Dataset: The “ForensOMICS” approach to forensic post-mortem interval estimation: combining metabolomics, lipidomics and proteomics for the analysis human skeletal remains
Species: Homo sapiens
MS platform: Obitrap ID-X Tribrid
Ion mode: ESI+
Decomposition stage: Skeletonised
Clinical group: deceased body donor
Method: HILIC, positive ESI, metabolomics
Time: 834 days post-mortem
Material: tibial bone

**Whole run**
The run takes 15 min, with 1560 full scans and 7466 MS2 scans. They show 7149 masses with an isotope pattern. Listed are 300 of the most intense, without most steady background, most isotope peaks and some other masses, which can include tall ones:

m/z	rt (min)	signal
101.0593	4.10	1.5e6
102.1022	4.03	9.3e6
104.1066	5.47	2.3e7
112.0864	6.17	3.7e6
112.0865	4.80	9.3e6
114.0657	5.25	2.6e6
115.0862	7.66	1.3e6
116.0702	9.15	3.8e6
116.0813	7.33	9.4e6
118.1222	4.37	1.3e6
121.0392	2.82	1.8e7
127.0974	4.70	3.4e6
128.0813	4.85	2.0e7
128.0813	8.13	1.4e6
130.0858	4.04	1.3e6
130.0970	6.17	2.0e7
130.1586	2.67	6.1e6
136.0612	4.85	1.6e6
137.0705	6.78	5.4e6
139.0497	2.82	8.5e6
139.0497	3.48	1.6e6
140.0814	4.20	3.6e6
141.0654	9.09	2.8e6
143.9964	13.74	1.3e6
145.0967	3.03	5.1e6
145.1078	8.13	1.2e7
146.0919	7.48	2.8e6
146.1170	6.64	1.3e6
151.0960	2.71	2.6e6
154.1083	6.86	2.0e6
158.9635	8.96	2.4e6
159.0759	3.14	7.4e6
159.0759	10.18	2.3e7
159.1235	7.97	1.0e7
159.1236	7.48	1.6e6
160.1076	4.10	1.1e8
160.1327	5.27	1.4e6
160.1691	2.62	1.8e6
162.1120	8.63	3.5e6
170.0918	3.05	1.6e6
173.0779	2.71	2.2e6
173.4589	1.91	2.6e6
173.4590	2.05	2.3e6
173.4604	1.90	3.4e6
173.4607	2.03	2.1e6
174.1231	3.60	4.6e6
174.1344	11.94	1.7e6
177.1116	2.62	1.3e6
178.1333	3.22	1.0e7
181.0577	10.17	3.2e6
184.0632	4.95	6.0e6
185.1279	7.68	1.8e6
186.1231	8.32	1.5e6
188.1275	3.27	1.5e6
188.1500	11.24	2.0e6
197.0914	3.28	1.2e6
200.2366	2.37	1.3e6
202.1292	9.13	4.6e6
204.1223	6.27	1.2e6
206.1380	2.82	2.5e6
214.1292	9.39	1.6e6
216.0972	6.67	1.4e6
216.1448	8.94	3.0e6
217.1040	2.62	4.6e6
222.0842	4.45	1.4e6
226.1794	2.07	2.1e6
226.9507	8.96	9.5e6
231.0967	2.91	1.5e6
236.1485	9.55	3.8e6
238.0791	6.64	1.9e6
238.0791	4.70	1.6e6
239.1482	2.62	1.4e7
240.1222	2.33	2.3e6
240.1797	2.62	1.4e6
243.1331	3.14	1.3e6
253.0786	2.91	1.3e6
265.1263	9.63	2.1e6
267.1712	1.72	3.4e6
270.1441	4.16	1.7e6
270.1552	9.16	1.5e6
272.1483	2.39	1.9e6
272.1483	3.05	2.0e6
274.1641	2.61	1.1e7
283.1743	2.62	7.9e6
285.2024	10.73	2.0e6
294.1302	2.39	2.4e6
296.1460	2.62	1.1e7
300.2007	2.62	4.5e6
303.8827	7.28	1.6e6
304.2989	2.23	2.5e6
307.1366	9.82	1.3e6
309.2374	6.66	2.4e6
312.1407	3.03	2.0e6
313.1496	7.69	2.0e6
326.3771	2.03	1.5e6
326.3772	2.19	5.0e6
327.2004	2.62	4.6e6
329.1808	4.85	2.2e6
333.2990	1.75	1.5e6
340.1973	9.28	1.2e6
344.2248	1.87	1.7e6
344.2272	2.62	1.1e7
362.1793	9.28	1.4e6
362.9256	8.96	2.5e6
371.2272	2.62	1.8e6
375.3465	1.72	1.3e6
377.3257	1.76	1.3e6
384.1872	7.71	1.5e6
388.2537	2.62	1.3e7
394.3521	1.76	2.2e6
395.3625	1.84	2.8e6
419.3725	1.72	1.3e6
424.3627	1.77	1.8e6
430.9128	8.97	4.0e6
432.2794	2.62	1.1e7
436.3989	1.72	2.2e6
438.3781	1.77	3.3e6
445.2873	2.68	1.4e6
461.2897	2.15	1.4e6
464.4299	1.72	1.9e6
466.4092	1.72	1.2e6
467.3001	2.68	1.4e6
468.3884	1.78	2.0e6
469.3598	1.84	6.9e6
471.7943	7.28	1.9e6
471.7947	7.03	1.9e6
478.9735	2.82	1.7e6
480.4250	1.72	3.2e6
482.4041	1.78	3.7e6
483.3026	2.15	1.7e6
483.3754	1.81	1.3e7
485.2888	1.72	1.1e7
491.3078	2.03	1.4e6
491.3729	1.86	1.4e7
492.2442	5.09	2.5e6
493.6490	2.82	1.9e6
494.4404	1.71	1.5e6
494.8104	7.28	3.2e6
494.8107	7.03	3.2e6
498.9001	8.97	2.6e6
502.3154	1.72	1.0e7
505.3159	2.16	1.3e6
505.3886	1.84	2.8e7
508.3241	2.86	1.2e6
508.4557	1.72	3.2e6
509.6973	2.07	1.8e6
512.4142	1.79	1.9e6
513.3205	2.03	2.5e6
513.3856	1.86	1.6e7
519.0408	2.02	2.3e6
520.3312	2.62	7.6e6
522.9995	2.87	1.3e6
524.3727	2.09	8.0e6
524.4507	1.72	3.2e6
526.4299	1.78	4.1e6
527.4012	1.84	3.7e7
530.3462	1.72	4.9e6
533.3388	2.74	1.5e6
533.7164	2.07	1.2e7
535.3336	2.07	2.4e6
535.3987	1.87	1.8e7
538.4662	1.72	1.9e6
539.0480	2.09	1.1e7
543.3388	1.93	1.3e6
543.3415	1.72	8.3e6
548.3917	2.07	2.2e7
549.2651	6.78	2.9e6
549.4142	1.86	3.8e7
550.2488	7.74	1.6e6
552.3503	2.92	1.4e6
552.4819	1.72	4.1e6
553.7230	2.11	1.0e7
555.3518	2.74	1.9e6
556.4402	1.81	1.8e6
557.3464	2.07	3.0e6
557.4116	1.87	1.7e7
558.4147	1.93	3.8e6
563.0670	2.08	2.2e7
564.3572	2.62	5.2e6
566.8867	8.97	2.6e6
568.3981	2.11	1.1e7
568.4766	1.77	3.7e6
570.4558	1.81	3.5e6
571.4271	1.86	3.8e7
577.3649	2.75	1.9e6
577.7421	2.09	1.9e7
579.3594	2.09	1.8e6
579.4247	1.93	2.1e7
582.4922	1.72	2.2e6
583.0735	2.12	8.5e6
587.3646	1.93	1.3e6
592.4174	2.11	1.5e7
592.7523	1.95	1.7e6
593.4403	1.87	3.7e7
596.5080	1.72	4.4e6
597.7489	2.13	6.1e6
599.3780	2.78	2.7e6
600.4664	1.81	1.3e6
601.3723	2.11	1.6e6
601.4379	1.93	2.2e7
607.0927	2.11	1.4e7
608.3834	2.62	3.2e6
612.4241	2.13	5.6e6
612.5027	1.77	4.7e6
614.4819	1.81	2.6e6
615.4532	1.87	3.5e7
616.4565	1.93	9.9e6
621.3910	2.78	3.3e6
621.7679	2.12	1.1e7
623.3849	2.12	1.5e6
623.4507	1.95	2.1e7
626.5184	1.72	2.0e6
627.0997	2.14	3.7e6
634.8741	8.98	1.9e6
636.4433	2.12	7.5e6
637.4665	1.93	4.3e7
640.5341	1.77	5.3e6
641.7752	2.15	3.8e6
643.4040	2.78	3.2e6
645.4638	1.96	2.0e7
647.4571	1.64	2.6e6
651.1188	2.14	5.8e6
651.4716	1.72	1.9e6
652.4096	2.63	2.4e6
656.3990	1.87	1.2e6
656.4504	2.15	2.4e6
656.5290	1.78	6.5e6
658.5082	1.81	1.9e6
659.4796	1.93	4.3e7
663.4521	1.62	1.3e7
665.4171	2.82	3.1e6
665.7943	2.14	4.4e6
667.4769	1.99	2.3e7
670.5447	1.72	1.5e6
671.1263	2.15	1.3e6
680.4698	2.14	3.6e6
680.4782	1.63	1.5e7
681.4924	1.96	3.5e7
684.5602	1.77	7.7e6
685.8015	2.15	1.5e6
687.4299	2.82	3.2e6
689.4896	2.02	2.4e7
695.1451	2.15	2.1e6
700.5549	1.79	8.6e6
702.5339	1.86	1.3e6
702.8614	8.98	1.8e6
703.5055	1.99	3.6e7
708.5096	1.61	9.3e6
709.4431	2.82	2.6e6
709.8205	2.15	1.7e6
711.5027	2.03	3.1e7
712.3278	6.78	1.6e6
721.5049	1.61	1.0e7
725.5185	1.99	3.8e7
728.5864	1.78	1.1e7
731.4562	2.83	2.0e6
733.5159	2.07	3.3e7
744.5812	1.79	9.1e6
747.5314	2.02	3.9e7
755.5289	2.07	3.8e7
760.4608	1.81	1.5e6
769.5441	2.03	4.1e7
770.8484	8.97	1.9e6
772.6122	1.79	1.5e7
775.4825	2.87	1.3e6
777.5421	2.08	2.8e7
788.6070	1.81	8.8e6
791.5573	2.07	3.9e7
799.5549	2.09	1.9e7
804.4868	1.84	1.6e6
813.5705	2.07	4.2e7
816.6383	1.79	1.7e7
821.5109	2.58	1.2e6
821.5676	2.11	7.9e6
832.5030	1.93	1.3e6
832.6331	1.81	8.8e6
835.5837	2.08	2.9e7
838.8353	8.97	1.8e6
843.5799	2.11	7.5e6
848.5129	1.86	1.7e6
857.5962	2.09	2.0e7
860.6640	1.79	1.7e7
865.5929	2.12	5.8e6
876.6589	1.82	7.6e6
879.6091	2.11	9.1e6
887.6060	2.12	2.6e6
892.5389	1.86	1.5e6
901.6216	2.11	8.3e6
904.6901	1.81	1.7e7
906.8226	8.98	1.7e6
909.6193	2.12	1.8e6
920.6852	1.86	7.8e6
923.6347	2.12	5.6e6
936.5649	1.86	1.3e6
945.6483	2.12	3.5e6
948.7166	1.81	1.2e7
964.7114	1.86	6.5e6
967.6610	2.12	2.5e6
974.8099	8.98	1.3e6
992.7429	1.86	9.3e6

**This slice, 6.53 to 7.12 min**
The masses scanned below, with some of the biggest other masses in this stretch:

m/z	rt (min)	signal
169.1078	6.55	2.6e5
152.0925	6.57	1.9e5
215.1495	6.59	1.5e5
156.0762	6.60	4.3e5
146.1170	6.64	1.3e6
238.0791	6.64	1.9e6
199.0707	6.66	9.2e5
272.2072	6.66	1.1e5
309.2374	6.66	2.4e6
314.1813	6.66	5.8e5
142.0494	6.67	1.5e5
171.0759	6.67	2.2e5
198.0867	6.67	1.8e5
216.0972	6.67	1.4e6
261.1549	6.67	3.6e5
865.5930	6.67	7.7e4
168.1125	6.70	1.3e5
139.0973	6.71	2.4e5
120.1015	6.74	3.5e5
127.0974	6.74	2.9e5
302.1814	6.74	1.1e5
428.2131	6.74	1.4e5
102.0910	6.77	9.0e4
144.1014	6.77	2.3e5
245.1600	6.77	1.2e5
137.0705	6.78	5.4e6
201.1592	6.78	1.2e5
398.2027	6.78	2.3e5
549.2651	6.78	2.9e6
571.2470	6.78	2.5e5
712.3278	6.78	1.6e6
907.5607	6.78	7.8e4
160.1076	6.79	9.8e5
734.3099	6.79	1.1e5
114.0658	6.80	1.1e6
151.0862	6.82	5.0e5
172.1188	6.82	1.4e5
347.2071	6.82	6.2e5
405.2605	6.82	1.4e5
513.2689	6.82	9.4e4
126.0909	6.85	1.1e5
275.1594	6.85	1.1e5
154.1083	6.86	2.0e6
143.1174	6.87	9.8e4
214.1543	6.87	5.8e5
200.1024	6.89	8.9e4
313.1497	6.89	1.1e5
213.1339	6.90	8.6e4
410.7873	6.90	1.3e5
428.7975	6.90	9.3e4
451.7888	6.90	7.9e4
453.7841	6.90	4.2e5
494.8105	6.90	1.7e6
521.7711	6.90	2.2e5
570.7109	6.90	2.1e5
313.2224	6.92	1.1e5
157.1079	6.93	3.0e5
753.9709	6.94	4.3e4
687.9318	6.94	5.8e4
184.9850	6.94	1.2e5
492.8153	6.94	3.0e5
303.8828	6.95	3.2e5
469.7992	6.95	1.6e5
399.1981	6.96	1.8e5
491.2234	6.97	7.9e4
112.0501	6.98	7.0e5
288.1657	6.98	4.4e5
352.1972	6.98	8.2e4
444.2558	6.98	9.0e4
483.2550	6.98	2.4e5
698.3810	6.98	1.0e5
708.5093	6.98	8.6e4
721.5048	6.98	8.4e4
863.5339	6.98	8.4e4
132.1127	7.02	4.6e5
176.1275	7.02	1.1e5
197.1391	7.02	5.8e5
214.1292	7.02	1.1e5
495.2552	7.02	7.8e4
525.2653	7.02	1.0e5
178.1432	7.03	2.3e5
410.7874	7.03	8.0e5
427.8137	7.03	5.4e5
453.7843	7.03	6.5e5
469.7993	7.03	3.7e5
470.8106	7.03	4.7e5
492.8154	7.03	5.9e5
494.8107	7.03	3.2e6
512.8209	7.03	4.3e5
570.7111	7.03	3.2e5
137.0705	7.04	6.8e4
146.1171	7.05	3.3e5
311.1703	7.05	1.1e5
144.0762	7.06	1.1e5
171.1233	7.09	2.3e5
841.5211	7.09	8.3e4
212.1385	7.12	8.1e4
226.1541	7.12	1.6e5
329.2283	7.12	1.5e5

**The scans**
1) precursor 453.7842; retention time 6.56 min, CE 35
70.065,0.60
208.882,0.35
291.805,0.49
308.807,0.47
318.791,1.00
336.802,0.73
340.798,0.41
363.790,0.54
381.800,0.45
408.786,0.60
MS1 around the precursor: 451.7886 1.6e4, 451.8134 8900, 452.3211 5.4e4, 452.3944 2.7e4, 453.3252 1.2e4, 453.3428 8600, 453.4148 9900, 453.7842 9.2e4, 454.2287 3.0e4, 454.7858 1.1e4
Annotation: Likely inorganic or metal-containing ion. (p = 0.80)

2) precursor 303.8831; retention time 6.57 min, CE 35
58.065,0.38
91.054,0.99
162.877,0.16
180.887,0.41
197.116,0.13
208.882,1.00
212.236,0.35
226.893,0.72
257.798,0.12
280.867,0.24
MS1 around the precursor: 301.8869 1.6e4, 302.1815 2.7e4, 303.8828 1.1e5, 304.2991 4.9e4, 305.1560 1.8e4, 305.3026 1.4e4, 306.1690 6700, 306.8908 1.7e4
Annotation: Likely inorganic or metal-containing ion. This scan alone may not settle the call. (p = 0.78)

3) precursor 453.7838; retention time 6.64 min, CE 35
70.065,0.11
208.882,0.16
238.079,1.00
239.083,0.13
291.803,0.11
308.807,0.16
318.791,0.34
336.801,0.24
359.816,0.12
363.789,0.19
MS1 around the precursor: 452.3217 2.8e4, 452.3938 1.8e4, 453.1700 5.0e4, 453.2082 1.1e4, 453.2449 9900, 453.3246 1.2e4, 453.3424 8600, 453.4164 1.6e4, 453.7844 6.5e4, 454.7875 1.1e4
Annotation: Likely inorganic or metal-containing ion. (p = 0.80) The spectrum may be mixed.

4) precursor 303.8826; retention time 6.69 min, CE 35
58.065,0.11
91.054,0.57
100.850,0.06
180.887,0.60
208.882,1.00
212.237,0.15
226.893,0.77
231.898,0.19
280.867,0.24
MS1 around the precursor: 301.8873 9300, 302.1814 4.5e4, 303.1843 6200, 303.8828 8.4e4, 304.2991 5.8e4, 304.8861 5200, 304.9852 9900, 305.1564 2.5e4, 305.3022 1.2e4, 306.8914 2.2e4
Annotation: Likely inorganic or metal-containing ion. (p = 0.80)

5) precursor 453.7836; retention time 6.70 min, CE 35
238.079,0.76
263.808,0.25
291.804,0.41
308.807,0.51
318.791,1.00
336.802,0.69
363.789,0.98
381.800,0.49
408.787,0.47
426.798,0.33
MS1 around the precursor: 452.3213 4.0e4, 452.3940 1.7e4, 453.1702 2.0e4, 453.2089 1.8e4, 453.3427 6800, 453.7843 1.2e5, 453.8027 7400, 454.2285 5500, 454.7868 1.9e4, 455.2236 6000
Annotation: Likely inorganic or metal-containing ion. (p = 0.80)

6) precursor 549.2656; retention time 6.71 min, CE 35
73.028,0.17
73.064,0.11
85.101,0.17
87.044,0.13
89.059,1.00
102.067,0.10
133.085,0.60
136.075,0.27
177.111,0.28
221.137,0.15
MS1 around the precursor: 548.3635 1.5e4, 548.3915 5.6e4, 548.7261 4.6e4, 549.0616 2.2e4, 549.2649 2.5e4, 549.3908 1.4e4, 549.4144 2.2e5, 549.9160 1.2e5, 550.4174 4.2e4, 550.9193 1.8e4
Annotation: Ion formula probably C25H37N6O8+. (p = 0.82) The spectrum may be mixed.
Peaks: m/z 73.028 C3H5O2+; m/z 73.064 C4H9O+; m/z 85.101 C6H13+; m/z 87.044 C4H7O2+; m/z 89.059 C4H9O2+; m/z 133.085 C6H13O3+; m/z 136.075 C8H10NO+; m/z 177.111 C8H17O4+; m/z 221.137 C10H21O5+

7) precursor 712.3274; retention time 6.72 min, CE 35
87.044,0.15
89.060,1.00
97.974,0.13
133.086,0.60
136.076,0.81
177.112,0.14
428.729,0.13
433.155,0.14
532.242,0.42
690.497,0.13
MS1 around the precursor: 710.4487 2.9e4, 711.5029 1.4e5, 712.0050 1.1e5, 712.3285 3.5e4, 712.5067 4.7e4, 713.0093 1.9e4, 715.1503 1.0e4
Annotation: Ion formula probably C34H46N7O10+. This scan alone may not settle the call. The spectrum may be mixed.

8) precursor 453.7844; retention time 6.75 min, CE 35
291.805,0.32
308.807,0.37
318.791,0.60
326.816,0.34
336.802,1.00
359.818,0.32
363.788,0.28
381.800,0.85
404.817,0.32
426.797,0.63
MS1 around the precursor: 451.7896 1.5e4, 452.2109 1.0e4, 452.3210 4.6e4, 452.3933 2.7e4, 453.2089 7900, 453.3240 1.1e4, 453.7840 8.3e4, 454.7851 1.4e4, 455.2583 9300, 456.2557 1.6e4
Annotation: Likely inorganic or metal-containing ion. (p = 0.80)

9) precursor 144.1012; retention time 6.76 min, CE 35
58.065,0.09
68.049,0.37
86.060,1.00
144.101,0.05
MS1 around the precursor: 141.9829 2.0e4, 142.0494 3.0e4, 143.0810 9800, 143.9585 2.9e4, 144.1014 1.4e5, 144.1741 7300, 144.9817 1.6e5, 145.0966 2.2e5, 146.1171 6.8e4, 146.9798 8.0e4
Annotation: Composition C7H14NO2+; not identified further. (p = 1.00).
Peaks: m/z 58.065 C3H8N+ (C4H6O2 lost); m/z 68.049 C4H6N+ (C3H8O2 lost); m/z 86.060 C4H8NO+ (C3H6O lost); m/z 144.101 C7H14NO2+ precursor

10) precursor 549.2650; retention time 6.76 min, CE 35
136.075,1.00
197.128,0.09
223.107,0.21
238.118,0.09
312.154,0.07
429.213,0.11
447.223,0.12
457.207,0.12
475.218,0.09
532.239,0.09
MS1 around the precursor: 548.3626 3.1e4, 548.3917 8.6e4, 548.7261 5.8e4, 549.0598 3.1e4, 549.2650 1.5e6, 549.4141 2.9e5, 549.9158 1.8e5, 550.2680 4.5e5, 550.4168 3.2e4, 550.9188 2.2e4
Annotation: Ion C25H37N6O8+, likely [M+H]+ of C25H36N6O8; structure open. (p = 0.91). Class: Polypeptides.
Peaks: m/z 136.075 C8H10NO+; m/z 197.128 C10H17N2O2+; m/z 223.107 C11H15N2O3+; m/z 238.118 C11H16N3O3+; m/z 312.154 C14H22N3O5+; m/z 457.207 C23H29N4O6+ (C2H8N2O2 lost); m/z 532.239 C25H34N5O8+ (NH3 lost)

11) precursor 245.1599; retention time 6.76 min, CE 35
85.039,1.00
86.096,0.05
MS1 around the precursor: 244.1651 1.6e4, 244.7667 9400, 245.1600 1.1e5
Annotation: Ion formula probably C10H21N4O3+. (p = 0.70).
Peaks: m/z 85.039 C3H5N2O+ (C7H16N2O2 lost); m/z 86.096 C5H12N+ (C5H9N3O3 lost)

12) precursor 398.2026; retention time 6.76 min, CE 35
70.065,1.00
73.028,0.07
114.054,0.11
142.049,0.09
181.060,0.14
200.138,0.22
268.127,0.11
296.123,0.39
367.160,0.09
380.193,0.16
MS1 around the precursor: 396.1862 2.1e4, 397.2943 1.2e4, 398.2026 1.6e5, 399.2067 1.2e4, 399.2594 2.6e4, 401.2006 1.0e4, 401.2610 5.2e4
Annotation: Losses from the precursor: H2O to 380.193.

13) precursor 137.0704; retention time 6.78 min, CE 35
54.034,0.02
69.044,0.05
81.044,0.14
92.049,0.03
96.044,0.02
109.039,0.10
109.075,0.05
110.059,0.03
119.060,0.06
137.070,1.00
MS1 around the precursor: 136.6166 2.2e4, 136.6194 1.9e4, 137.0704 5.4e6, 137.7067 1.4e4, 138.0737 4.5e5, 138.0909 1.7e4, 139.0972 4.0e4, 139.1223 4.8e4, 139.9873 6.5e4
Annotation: Composition C7H9N2O+; not identified further. (p = 1.00).
Peaks: m/z 54.034 C3H4N+ (C4H5NO lost); m/z 69.044 C3H5N2+ (C4H4O lost); m/z 81.044 C4H5N2+ (C3H4O lost); m/z 92.049 C6H6N+ (CH3NO lost); m/z 96.044 C5H6NO+ (C2H3N lost); m/z 109.039 C5H5N2O+ (C2H4 lost); m/z 109.075 C6H9N2+ (CO lost); m/z 110.059 C6H8NO+ (HCN lost); m/z 119.060 C7H7N2+ (H2O lost); m/z 137.070 C7H9N2O+ precursor

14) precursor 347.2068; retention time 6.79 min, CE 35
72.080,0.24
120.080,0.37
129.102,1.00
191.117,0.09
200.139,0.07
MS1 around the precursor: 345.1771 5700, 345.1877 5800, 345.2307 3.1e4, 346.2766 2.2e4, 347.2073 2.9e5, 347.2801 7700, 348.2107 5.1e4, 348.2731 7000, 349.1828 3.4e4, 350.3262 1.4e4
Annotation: Precursor ion composition C18H27N4O3+; no structure assigned.
Peaks: m/z 72.080 C4H10N+; m/z 120.080 C8H10N+; m/z 129.102 C6H13N2O+; m/z 191.117 C11H15N2O+ (C7H12N2O2 lost); m/z 200.139 C9H18N3O2+ (C9H9NO lost)

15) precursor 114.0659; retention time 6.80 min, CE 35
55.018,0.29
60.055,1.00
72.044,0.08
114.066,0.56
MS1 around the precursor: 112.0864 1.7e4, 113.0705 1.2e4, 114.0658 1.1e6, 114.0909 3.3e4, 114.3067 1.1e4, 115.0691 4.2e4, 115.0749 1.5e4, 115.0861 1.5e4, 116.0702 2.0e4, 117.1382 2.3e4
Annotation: Ion C4H8N3O+, likely [M+H]+ of C4H7N3O; structure open. (p = 0.99). Class: Carboxylic acids and derivatives.
Structure candidates for C4H7N3O [M+H]+, most likely first: 0.25 N-(diaminomethylidene)prop-2-enamide, C=CC(=O)N=C(N)N; 0.75 none of these
Peaks: m/z 55.018 C3H3O+ (CH5N3 lost); m/z 72.044 C3H6NO+ (CH2N2 lost); m/z 114.066 C4H8N3O+ precursor

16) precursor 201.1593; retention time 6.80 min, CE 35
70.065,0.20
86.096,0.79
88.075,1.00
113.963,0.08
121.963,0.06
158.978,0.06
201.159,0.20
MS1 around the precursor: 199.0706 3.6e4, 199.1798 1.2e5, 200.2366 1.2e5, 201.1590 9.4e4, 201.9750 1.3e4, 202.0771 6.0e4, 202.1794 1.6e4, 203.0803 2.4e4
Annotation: Ion C10H21N2O2+, likely [M+H]+ of C10H20N2O2; structure open. (p = 0.94). Class: Carboxylic acids and derivatives.
Peaks: m/z 70.065 C4H8N+ (C6H13NO2 lost); m/z 86.096 C5H12N+ (C5H9NO2 lost); m/z 88.075 C4H10NO+ (C6H11NO lost); m/z 201.159 C10H21N2O2+ precursor

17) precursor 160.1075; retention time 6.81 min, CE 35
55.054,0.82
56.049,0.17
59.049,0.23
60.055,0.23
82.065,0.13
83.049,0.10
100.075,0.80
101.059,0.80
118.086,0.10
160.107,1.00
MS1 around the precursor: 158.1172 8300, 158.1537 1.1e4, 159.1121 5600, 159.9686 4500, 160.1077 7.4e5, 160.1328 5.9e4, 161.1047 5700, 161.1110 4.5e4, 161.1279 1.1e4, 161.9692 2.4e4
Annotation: Level 3: related to the [M+H]+ ion of 4-guanidinobutanoic acid, NC(N)=NCCCC(=O)O, with +CH2 (+14.0157 Da). Ion C6H14N3O2+, neutral C6H13N3O2. The scaffold is a hypothesis.
Peaks: m/z 55.054 C4H7+ (C2H7N3O2 lost); m/z 56.049 C3H6N+ (C3H8N2O2 lost); m/z 59.049 C3H7O+ (C3H7N3O lost); m/z 82.065 C5H8N+ (CH6N2O2 lost); m/z 83.049 C5H7O+ (CH7N3O lost); m/z 100.075 C5H10NO+ (CH4N2O lost); m/z 101.059 C5H9O2+ (CH5N3 lost); m/z 118.086 C5H12NO2+ (CH2N2 lost); m/z 160.107 C6H14N3O2+ precursor

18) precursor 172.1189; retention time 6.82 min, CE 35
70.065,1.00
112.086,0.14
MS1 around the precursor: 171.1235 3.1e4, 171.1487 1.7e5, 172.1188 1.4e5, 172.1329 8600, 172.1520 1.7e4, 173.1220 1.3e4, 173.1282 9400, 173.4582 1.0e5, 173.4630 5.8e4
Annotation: Composition C6H14N5O+; not identified further. (p = 0.91).
Structure candidates for C6H13N5O [M+H]+, most likely first: 0.19 Moroxydine, N=C(N=C(N)N)N1CCOCC1; 0.81 none of these
Peaks: m/z 70.065 C4H8N+ (C2H6N4O lost); m/z 112.086 C5H10N3+ (CH4N2O lost)

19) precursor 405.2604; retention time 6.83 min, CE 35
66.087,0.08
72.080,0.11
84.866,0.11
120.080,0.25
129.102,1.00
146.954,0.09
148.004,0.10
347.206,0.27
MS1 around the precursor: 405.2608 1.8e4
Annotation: Not annotated.

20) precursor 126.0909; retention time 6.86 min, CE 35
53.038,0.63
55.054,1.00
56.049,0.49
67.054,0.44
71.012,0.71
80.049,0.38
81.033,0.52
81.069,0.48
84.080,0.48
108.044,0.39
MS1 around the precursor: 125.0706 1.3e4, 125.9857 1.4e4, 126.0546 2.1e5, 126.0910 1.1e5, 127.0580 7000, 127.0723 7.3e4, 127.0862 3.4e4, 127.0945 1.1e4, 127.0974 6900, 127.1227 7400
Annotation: Ion C7H12NO+, likely [M+H]+ of C7H11NO; structure open. (p = 0.75) The spectrum may be mixed.
Peaks: m/z 53.038 C4H5+ (C3H7NO lost); m/z 55.054 C4H7+ (C3H5NO lost); m/z 56.049 C3H6N+ (C4H6O lost); m/z 67.054 C5H7+ (C2H5NO lost); m/z 80.049 C5H6N+ (C2H6O lost); m/z 81.033 C5H5O+ (C2H7N lost); m/z 81.069 C6H9+ (CH3NO lost); m/z 84.080 C5H10N+ (C2H2O lost)

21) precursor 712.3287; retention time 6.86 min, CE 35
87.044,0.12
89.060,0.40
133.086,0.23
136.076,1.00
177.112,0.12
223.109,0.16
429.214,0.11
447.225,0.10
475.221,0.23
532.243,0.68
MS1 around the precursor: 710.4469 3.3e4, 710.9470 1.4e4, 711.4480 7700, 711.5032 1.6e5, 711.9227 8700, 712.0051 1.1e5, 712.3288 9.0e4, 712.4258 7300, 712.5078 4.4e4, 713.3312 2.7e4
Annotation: Ion formula probably C34H46N7O10+. (p = 0.51) The spectrum may be mixed.
Peaks: m/z 87.044 C4H7O2+; m/z 223.109 C14H13N3+•; m/z 447.225 C27H31N2O4+; m/z 475.221 C28H31N2O5+

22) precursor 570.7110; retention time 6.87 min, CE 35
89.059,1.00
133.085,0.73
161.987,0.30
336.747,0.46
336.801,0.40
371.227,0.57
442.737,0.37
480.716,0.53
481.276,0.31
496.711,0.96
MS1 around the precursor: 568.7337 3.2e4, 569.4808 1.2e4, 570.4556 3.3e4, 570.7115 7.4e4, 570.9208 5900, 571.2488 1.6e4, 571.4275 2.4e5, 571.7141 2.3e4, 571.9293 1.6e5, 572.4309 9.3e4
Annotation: Likely inorganic or metal-containing ion. This scan alone may not settle the call. (p = 0.78)

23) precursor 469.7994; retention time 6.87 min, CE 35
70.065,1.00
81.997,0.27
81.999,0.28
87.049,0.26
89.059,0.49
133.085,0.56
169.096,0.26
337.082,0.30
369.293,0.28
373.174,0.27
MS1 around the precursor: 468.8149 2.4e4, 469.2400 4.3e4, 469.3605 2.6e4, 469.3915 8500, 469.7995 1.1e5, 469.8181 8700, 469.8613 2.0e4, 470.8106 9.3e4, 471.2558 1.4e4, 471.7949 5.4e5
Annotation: Unknown.

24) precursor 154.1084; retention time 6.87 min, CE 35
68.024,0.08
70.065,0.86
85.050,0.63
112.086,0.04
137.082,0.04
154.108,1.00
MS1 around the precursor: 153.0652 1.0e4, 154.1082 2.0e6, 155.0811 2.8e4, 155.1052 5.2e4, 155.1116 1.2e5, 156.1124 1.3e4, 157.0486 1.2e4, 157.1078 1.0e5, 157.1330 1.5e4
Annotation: Ion C6H12N5+, likely [M+H]+ of C6H11N5; structure open. (p = 0.99).
Structure candidates for C6H11N5 [M+H]+, most likely first: 0.06 6-propyl-1,3,5-triazine-2,4-diamine, CCCc1nc(N)nc(N)n1; 0.05 6-propan-2-yl-1,3,5-triazine-2,4-diamine, CC(C)c1nc(N)nc(N)n1; 0.89 none of these
Peaks: m/z 70.065 C4H8N+ (C2H4N4 lost); m/z 112.086 C5H10N3+ (CH2N2 lost); m/z 137.082 C6H9N4+ (NH3 lost); m/z 154.108 C6H12N5+ precursor

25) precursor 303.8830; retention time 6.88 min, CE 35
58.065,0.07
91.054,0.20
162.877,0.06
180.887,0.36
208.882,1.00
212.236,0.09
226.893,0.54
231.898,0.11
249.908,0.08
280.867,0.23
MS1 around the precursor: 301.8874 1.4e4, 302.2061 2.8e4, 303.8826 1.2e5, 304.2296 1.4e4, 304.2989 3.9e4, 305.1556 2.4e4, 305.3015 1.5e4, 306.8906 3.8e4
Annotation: Likely inorganic or metal-containing ion. (p = 0.80)

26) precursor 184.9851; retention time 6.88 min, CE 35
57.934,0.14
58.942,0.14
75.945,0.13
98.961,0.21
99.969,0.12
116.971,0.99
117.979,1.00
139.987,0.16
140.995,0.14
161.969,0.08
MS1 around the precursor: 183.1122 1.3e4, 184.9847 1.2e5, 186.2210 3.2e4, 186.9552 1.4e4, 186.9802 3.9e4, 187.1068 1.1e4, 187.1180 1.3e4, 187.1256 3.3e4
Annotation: Likely inorganic or metal-containing ion. (p = 0.80)

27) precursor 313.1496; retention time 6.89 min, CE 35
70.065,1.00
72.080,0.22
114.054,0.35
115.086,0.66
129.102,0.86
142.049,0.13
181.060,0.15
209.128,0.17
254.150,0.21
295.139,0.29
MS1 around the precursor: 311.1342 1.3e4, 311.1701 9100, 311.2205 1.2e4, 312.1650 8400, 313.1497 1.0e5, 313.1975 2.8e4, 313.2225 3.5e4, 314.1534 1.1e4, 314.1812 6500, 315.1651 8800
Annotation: Ion C13H21N4O5+, likely [M+H]+ of C13H20N4O5; structure open. (p = 0.78).
Peaks: m/z 70.065 C4H8N+; m/z 72.080 C4H10N+; m/z 114.054 C5H8NO2+ (C8H13N3O3 lost); m/z 115.086 C5H11N2O+ (C8H10N2O4 lost); m/z 129.102 C6H13N2O+ (C7H8N2O4 lost); m/z 142.049 C6H8NO3+ (C7H13N3O2 lost); m/z 181.060 C8H9N2O3+ (C5H12N2O2 lost); m/z 209.128 C11H17N2O2+ (C2H4N2O3 lost); m/z 254.150 C12H20N3O3+ (CHNO2 lost); m/z 295.139 C13H19N4O4+ (H2O lost)

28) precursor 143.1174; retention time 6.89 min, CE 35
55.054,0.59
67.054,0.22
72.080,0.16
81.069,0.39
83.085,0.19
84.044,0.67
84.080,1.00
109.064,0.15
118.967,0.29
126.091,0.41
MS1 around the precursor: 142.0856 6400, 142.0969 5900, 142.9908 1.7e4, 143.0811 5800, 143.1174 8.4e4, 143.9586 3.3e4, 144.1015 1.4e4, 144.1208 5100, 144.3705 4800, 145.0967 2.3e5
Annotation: Composition C7H15N2O+; not identified further. (p = 1.00).
Peaks: m/z 55.054 C4H7+ (C3H8N2O lost); m/z 67.054 C5H7+ (C2H8N2O lost); m/z 72.080 C4H10N+ (C3H5NO lost); m/z 81.069 C6H9+ (CH6N2O lost); m/z 83.085 C6H11+ (CH4N2O lost); m/z 84.044 C4H6NO+ (C3H9N lost); m/z 84.080 C5H10N+ (C2H5NO lost); m/z 126.091 C7H12NO+ (NH3 lost)

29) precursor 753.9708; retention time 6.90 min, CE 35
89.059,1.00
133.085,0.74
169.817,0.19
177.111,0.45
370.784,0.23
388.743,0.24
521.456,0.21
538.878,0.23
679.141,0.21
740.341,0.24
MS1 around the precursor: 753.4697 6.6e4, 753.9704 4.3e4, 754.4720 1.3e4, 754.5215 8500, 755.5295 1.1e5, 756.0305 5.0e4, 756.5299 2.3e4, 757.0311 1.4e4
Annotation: No confident match or formula. The spectrum may be mixed.

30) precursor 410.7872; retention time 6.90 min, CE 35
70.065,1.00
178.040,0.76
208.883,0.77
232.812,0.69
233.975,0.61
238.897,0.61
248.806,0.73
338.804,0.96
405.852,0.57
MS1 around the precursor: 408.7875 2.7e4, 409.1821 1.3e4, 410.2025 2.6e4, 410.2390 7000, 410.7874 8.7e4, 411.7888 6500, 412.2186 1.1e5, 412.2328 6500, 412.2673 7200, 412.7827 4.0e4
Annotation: Likely inorganic or metal-containing ion. (p = 0.65)

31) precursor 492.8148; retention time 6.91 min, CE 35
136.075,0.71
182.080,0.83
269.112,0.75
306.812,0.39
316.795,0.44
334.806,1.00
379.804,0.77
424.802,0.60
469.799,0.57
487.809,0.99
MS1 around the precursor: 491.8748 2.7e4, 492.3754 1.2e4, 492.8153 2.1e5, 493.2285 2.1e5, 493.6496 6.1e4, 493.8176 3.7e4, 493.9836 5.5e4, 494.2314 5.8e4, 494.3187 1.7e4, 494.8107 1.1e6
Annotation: Likely inorganic or metal-containing ion. (p = 0.80) The spectrum may be mixed.

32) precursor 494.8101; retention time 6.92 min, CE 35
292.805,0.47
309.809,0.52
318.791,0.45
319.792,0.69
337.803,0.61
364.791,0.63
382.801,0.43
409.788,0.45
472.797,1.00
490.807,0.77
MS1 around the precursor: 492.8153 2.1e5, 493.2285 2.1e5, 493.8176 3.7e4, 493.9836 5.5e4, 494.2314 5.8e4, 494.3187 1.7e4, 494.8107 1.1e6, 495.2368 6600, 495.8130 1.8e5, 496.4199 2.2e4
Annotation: Likely inorganic or metal-containing ion. (p = 0.80)

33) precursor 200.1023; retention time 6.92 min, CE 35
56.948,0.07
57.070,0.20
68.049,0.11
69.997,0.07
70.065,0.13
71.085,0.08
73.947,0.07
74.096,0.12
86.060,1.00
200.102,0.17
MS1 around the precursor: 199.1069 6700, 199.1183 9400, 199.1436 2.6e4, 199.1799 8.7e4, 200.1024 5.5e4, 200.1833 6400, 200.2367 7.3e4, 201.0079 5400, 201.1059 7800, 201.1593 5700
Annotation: Ion C8H14N3O3+, likely [M+H]+ of C8H13N3O3; structure open. (p = 0.82) The spectrum may be mixed.
Peaks: m/z 57.070 C4H9+ (C4H5N3O3 lost); m/z 68.049 C4H6N+ (C4H8N2O3 lost); m/z 70.065 C4H8N+ (C4H6N2O3 lost); m/z 71.085 C5H11+ (C3H3N3O3 lost); m/z 74.096 C4H12N+ (C4H2N2O3 lost); m/z 86.060 C4H8NO+ (C4H6N2O2 lost); m/z 200.102 C8H14N3O3+ precursor

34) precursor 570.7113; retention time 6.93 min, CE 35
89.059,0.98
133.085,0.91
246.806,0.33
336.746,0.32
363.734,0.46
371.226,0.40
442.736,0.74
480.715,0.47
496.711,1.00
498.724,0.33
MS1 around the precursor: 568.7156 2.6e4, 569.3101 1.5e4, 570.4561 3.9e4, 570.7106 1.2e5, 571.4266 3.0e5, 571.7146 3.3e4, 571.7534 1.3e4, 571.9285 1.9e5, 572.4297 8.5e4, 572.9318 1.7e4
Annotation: Likely inorganic or metal-containing ion. This scan alone may not settle the call. (p = 0.78)

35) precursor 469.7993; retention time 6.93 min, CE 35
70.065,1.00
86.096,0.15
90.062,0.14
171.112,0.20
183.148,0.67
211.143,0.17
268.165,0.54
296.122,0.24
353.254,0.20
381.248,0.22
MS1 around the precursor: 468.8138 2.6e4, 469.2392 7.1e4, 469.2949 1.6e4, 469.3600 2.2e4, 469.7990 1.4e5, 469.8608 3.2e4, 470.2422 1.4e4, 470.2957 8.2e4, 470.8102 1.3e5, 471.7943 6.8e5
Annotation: No annotation. The spectrum may be mixed.

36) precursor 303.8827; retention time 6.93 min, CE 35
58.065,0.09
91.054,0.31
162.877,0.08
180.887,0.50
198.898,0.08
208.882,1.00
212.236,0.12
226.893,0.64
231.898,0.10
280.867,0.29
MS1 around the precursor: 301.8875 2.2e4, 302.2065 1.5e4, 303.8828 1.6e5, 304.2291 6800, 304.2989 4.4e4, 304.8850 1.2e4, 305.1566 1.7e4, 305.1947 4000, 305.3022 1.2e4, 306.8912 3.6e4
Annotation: Likely inorganic or metal-containing ion. (p = 0.80)

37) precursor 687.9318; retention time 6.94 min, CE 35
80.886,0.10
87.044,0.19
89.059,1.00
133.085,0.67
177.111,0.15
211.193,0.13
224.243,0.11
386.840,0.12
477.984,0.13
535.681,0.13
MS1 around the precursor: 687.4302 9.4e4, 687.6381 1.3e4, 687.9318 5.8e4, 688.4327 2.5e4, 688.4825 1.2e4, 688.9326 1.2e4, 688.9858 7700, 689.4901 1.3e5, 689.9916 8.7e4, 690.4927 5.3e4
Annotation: Not annotated. The spectrum may be mixed.

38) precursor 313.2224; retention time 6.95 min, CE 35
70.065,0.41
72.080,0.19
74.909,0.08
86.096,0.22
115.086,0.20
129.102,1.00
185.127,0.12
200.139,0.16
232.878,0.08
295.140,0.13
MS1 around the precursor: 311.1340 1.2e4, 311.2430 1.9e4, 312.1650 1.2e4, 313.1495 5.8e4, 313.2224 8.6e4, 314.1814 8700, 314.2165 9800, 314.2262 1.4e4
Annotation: Candidate ion formulas, none certain: C15H29N4O3+ 0.71. Top candidate: [M+H]+ of C15H28N4O3. Under C15H29N4O3+: assigned ions: 200.139 C9H18N3O2+, 185.127 C9H17N2O2+, 129.102 C6H13N2O+, 115.086 C5H11N2O+, 86.096 C5H12N+, 72.080 C4H10N+, 70.065 C4H8N+.

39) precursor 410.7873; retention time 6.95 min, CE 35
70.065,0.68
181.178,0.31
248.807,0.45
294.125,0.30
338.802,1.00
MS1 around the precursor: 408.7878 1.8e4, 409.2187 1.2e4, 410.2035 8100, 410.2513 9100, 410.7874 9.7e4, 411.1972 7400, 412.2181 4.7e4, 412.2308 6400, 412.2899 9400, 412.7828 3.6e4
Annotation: Likely inorganic or metal-containing ion. This scan alone may not settle the call. (p = 0.78)

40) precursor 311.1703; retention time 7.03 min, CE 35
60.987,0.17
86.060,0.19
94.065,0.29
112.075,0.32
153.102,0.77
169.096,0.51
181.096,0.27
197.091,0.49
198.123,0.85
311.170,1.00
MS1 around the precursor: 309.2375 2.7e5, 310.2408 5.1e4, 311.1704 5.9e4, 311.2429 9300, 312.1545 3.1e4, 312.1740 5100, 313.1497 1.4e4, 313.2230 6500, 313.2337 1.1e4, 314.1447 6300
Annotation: Candidate ion formulas, none certain: C14H23N4O4+ 0.83. Top candidate: [M+H]+ of C14H22N4O4. Under C14H23N4O4+: fragments: 198.123 C9H16N3O2+, 197.091 C9H13N2O3+, 181.096 C9H13N2O2+, 169.096 C8H13N2O2+, 153.102 C8H13N2O+, 112.075 C6H10NO+, 94.065 C6H8N+, 86.060 C4H8NO+.

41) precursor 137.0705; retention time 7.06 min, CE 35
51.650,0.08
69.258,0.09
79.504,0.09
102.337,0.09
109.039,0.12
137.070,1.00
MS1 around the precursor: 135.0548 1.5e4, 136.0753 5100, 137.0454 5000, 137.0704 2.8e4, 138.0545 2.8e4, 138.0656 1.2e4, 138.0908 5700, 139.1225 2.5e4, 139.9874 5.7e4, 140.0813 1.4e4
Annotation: Composition C7H9N2O+; not identified further. This scan alone may not settle the call.

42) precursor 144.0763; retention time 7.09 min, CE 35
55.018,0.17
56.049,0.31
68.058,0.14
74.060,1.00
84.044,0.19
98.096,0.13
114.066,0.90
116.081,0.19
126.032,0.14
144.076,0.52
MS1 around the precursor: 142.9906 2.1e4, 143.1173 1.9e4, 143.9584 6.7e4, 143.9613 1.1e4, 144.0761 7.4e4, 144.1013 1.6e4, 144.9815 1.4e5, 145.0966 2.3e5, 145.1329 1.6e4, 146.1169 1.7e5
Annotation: Ion C5H10N3O2+, likely [M+H]+ of C5H9N3O2; structure open. (p = 0.85) The spectrum may be mixed.
Peaks: m/z 55.018 C3H3O+ (C2H7N3O lost); m/z 56.049 C3H6N+ (C2H4N2O2 lost); m/z 74.060 C3H8NO+ (C2H2N2O lost); m/z 84.044 C4H6NO+ (CH4N2O lost); m/z 114.066 C4H8N3O+ (CH2O lost); m/z 116.081 C4H10N3O+ (CO lost); m/z 144.076 C5H10N3O2+ precursor

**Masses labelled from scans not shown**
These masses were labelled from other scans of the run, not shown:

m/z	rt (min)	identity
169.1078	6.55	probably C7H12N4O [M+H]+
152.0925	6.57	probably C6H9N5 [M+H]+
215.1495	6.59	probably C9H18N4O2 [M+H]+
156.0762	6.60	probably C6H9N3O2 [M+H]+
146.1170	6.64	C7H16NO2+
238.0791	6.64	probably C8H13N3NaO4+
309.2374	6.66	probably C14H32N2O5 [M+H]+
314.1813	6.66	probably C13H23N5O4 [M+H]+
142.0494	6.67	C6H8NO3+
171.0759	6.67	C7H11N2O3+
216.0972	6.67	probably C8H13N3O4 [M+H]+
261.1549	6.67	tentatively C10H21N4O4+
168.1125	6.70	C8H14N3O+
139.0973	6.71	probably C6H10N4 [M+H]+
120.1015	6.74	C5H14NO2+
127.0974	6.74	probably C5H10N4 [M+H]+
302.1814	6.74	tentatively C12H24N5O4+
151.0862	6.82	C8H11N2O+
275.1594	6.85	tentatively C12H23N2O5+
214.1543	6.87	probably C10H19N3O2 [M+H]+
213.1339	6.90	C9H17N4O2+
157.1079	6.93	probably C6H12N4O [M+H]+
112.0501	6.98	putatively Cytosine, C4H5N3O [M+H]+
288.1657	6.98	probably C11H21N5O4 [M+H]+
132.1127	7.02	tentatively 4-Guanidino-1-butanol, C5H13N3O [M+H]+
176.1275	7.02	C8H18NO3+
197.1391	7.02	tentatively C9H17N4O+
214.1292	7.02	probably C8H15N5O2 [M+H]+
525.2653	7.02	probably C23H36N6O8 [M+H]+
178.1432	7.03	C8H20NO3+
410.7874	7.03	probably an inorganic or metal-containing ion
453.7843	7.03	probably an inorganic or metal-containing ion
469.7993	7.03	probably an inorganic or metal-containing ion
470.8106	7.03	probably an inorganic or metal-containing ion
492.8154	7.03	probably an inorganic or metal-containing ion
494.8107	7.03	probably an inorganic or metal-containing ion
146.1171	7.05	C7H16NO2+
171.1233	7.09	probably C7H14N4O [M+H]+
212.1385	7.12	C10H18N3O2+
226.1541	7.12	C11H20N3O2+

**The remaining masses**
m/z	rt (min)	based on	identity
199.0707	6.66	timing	probably [M+H-NH3]+ of the molecule that gives 216.0972 (C8H13N3O4)
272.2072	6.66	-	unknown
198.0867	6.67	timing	probably [M+H-H2O]+ of the molecule that gives 216.0972 (C8H13N3O4)
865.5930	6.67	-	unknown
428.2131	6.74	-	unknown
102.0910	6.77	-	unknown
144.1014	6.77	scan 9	C7H14NO2+
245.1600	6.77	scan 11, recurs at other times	tentatively C10H21N4O3+ (perhaps background, or a peak's tail)
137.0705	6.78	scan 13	C7H9N2O+
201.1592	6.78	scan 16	probably C10H20N2O2 [M+H]+
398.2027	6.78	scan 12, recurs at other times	unknown (perhaps background, or a peak's tail)
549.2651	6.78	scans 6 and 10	probably C25H36N6O8 [M+H]+
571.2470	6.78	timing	probably [M+Na]+ of the molecule that gives 549.2651 (C25H36N6O8)
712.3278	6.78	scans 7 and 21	tentatively C34H46N7O10+ (the spectrum may be mixed)
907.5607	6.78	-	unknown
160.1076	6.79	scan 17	probably C6H13N3O2 [M+H]+
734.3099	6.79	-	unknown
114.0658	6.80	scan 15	probably C4H7N3O [M+H]+
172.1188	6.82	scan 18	C6H14N5O+
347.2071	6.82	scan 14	C18H27N4O3+
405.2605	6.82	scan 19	unknown
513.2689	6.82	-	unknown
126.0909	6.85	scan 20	probably C7H11NO [M+H]+ (the spectrum may be mixed)
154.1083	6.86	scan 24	probably C6H11N5 [M+H]+
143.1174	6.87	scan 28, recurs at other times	C7H15N2O+ (perhaps background, or a peak's tail)
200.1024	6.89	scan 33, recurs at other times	probably C8H13N3O3 [M+H]+ (the spectrum may be mixed) (perhaps background, or a peak's tail)
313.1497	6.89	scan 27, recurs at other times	probably C13H20N4O5 [M+H]+ (perhaps background, or a peak's tail)
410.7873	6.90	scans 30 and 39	probably an inorganic or metal-containing ion
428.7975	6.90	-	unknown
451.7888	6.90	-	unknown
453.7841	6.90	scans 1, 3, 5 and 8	probably an inorganic or metal-containing ion
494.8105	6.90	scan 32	probably an inorganic or metal-containing ion
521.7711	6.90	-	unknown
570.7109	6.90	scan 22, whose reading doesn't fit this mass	unknown
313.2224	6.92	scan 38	unknown
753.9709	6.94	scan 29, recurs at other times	unknown (perhaps background, or a peak's tail)
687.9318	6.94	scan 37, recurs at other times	unknown (perhaps background, or a peak's tail)
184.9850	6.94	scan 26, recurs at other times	probably an inorganic or metal-containing ion (perhaps background, or a peak's tail)
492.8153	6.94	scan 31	probably an inorganic or metal-containing ion
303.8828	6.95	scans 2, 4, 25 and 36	probably an inorganic or metal-containing ion
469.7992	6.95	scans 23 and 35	unknown
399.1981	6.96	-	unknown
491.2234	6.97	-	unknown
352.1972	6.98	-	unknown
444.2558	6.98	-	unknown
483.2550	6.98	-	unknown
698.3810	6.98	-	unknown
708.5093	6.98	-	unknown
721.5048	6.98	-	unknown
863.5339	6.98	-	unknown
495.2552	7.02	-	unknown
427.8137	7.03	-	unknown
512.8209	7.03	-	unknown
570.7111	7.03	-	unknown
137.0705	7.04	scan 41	probably C7H9N2O+
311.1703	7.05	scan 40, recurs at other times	unknown (perhaps background, or a peak's tail)
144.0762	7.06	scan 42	probably C5H9N3O2 [M+H]+ (the spectrum may be mixed)
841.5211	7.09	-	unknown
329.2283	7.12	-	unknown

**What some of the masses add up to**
- At 6.67 min, 3 masses probably come from one molecule, C8H13N3O4: 216.0972 [M+H]+, 198.0867 [M+H-H2O]+ and 199.0707 [M+H-NH3]+.
- At 6.78 min, 2 masses probably come from one molecule, C25H36N6O8: 549.2651 [M+H]+ and 571.2470 [M+Na]+.